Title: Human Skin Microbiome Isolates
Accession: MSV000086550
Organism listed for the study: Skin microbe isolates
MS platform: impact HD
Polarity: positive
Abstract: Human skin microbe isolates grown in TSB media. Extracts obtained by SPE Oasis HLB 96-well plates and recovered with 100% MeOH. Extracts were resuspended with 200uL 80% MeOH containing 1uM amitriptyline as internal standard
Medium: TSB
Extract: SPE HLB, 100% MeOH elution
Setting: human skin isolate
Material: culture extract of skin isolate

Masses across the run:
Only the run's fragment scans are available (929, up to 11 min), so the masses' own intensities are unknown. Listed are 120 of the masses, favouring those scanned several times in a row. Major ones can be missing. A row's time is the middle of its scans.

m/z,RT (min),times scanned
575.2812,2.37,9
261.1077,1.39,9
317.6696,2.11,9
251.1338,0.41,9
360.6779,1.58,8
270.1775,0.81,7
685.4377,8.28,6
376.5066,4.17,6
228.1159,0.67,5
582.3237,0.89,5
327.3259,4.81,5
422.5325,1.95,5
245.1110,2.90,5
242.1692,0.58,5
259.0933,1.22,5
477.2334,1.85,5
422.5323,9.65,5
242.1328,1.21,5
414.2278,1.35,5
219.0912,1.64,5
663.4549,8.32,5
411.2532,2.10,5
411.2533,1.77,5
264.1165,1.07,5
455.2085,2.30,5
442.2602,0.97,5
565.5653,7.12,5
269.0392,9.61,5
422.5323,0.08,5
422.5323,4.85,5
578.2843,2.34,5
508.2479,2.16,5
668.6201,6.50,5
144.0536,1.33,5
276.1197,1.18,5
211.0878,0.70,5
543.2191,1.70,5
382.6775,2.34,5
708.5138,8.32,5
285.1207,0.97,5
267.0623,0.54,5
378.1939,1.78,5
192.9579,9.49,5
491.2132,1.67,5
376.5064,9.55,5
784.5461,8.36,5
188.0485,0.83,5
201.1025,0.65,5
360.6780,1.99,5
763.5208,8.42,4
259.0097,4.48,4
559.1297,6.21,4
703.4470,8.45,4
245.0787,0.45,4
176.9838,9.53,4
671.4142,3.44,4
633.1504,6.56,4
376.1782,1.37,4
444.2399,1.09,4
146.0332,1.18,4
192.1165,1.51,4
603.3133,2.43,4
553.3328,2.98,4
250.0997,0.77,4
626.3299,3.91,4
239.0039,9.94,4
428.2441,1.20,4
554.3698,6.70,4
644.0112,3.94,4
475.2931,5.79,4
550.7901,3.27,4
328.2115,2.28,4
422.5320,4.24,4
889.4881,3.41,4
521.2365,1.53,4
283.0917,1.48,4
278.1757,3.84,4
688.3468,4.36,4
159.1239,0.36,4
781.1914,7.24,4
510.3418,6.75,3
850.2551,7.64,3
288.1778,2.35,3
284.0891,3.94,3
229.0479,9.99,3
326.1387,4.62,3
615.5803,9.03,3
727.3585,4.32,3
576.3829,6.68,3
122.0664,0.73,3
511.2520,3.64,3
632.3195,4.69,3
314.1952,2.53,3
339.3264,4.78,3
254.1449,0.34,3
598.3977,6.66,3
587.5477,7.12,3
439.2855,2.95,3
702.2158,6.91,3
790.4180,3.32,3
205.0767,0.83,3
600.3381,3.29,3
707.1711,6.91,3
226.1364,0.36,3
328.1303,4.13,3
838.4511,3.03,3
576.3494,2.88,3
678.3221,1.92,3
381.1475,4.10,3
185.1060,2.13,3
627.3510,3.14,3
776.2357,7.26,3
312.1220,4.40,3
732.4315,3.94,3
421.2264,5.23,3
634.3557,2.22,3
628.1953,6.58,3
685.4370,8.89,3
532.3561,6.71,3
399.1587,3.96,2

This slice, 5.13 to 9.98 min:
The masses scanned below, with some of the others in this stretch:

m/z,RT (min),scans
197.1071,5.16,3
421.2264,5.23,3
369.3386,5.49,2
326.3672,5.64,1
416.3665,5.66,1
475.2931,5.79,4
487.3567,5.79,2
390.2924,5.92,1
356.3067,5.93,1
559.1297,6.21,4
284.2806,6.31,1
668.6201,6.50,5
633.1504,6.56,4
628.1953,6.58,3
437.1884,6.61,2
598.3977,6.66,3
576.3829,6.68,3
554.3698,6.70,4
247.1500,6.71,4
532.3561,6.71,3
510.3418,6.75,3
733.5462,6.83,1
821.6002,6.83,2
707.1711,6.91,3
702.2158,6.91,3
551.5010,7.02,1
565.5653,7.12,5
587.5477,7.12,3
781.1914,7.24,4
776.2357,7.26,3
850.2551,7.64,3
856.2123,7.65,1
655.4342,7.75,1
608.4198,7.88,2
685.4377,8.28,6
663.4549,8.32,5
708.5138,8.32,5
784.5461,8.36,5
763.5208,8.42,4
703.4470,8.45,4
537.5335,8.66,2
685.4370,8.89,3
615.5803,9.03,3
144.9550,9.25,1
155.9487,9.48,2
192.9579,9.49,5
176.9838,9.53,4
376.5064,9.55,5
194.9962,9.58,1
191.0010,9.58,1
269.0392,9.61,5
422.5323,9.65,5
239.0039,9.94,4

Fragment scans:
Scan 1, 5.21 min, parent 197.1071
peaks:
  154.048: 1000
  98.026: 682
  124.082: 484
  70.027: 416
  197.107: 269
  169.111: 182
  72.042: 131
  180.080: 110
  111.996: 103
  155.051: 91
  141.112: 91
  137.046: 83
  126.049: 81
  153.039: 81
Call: Precursor loses NH3 to 180.080, CO to 169.111.

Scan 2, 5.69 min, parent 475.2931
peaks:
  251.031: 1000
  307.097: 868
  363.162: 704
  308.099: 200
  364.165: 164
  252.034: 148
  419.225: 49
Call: Best ion formula, uncertain: C26H35N8O+. Another ion of the same compound would help confirm this. Some main peaks are unassigned, so the spectrum may be mixed.

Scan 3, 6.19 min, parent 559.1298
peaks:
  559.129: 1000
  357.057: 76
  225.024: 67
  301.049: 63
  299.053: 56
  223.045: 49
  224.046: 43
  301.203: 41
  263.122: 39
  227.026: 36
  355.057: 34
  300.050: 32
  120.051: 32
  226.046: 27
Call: Best ion formula, uncertain: C26H25ClN6NaO3S+. This scan alone may not settle the call.
Candidates for C26H25ClN6O3S [M+Na]+, with the chance of each: N#CCCN(C1CCCC1)S(=O)(=O)c1ccc(Nc2ncc3c(n2)-c2ccc(Cl)cc2NC(=O)C3)cc1 0.08; [C-]#[N+]CCN(C1CCCC1)S(=O)(=O)c1ccc(Nc2ncc3c(n2)-c2ccc(Cl)cc2NC(=O)C3)cc1 0.03; other 0.89
Peak formulas, by exact mass: m/z 559.129 C26H25ClN6NaO3S+ precursor; m/z 226.046 C6H10ClN5NaO+; m/z 225.024 C10H10ClN2S+

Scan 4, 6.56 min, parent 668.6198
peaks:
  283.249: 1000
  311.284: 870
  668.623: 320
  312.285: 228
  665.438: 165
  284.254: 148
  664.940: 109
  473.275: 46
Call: Best ion formula, uncertain: C41H82NO5+. This scan alone may not settle the call.

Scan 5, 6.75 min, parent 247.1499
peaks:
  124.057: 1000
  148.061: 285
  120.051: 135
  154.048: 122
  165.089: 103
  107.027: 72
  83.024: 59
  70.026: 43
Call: No annotation.

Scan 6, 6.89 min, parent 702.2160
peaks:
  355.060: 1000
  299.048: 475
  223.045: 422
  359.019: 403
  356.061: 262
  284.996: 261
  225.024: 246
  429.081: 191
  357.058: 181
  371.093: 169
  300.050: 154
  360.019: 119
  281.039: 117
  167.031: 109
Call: Ranked ion formulas (unconfirmed): C32H36N3O15+ 0.10.

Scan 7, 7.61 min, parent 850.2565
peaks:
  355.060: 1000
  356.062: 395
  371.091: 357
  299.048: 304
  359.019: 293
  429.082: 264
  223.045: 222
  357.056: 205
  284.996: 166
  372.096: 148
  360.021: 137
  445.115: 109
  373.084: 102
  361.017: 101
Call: Best ion formula, uncertain: C42H44NO18+. Another ion of the same compound would help confirm this.
Peak formulas, by exact mass: m/z 445.115 C25H19NO7+•; m/z 429.082 C21H17O10+; m/z 371.091 C23H15O5+; m/z 284.996 C6H7NO12+•; m/z 223.045 C7H11O8+

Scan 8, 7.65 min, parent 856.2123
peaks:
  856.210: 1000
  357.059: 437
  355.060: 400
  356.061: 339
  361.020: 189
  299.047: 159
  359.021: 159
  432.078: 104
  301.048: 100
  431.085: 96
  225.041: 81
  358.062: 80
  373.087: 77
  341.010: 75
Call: Best ion formula, uncertain: C42H40NaO18+. The selected precursor is its M+1 isotope peak.

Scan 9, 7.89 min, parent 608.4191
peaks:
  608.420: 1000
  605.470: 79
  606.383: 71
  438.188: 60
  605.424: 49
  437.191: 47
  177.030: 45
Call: Best ion formula, uncertain: C31H64NO6P2+. This scan alone may not settle the call.

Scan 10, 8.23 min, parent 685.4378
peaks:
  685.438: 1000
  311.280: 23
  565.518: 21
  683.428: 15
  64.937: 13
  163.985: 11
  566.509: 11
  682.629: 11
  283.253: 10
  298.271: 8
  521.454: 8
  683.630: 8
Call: Ion formula C42H63NaO4P+; adduct and structure open. Another ion of the same compound would help confirm this.

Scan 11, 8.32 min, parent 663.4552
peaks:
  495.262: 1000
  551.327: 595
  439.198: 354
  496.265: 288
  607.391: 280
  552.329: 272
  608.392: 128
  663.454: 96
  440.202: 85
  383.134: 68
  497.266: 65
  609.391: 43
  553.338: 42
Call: Ion formula C42H64O4P+; adduct and structure open. This scan alone may not settle the call.

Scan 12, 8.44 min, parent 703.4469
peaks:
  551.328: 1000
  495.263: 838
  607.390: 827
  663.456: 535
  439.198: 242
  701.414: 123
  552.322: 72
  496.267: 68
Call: Best ion formula, uncertain: C42H65NaO5P+.
Peak formulas, by exact mass: m/z 663.456 C42H64O4P+ (HNaO lost); m/z 551.328 C34H48O4P+; m/z 495.263 C28H41NaO4P+

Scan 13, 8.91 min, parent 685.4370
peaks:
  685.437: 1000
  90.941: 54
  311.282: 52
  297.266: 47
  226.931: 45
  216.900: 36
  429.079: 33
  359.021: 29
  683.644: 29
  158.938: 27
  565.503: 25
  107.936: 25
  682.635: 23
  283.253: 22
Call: Ion formula C42H63NaO4P+; adduct and structure open. Another ion of the same compound would help confirm this.

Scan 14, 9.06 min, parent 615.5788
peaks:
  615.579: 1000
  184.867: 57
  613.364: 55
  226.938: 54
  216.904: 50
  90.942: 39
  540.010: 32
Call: Likely inorganic or metal-containing ion.

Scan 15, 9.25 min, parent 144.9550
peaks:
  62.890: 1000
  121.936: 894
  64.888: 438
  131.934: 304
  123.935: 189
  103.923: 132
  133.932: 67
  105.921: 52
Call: Likely inorganic or metal-containing ion.

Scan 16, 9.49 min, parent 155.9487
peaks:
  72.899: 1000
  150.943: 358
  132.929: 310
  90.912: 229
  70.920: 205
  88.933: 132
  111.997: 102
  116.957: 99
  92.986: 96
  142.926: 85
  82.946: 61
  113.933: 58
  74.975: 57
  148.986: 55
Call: Likely inorganic or metal-containing ion.

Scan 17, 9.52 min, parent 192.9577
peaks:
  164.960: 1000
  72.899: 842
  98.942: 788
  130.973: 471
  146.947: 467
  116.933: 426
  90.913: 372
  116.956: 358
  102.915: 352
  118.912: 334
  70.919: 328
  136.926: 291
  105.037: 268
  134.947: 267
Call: Likely inorganic or metal-containing ion.

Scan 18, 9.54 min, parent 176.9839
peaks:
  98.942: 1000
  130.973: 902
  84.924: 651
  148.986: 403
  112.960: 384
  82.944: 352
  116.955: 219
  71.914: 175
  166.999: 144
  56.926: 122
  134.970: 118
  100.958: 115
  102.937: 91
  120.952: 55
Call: Likely inorganic or metal-containing ion.

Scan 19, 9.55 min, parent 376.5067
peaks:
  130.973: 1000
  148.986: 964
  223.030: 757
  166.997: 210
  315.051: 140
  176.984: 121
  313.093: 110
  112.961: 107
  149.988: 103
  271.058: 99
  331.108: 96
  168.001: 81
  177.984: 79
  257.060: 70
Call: Likely inorganic or metal-containing ion. This scan alone may not settle the call.

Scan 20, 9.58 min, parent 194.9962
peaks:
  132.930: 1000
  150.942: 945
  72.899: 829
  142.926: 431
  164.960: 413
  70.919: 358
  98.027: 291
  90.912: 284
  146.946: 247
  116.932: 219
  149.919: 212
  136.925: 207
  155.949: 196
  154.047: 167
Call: Likely inorganic or metal-containing ion.

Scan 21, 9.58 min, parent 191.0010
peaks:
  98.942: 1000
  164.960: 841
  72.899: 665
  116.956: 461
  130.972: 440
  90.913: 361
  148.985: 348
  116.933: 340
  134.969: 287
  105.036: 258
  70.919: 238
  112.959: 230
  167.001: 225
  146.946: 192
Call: Likely inorganic or metal-containing ion.

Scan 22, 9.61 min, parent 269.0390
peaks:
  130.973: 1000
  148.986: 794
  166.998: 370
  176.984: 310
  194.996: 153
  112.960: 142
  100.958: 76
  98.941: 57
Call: Likely inorganic or metal-containing ion.

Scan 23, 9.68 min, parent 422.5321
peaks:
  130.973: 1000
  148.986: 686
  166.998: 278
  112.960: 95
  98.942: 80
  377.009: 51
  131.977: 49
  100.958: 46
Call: Likely inorganic or metal-containing ion.

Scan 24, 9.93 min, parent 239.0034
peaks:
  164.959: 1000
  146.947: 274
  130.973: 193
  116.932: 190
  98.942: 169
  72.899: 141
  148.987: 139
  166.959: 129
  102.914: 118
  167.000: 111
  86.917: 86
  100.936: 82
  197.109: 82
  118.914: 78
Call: Likely inorganic or metal-containing ion.

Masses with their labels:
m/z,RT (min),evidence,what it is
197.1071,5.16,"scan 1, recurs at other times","unknown (perhaps background, or a peak's tail)"
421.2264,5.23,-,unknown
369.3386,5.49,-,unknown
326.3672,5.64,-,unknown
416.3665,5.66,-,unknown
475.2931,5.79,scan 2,tentatively C26H35N8O+ (the spectrum may be mixed)
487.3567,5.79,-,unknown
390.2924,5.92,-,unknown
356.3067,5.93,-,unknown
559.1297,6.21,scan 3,tentatively C26H25ClN6NaO3S+
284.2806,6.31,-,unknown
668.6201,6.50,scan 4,tentatively C41H82NO5+
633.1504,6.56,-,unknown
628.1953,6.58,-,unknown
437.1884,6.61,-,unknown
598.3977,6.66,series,"likely a PEG-type polymer or detergent, in a series 44.026 Da apart in neutral mass"
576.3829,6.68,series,"likely a PEG-type polymer or detergent, in a series 44.026 Da apart in neutral mass"
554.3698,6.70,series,"likely a PEG-type polymer or detergent, in a series 44.026 Da apart in neutral mass"
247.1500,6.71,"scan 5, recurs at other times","unknown (perhaps background, or a peak's tail)"
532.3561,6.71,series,"likely a PEG-type polymer or detergent, in a series 44.026 Da apart in neutral mass"
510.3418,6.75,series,"likely a PEG-type polymer or detergent, in a series 44.026 Da apart in neutral mass"
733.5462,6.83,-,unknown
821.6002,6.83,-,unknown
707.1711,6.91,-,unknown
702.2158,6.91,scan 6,unknown
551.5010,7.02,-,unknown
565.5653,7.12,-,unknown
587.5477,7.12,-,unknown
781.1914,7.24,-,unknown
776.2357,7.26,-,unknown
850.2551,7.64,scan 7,tentatively C42H44NO18+
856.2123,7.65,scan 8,perhaps an isotope peak of C42H40NaO18+
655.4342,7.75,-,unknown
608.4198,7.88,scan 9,tentatively C31H64NO6P2+
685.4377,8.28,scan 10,probably C42H63NaO4P+
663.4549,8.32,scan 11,probably C42H64O4P+
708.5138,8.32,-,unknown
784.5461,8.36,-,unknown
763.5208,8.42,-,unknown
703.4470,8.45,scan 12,tentatively C42H65NaO5P+
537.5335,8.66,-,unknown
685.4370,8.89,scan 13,probably C42H63NaO4P+
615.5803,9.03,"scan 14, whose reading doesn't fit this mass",unknown
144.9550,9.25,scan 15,probably an inorganic or metal-containing ion
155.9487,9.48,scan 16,probably an inorganic or metal-containing ion
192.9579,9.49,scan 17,probably an inorganic or metal-containing ion
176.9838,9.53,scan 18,probably an inorganic or metal-containing ion
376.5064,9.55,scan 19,probably an inorganic or metal-containing ion
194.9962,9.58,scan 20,probably an inorganic or metal-containing ion
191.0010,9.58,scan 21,probably an inorganic or metal-containing ion
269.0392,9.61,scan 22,probably an inorganic or metal-containing ion
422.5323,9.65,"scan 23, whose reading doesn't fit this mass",unknown
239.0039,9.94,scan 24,probably an inorganic or metal-containing ion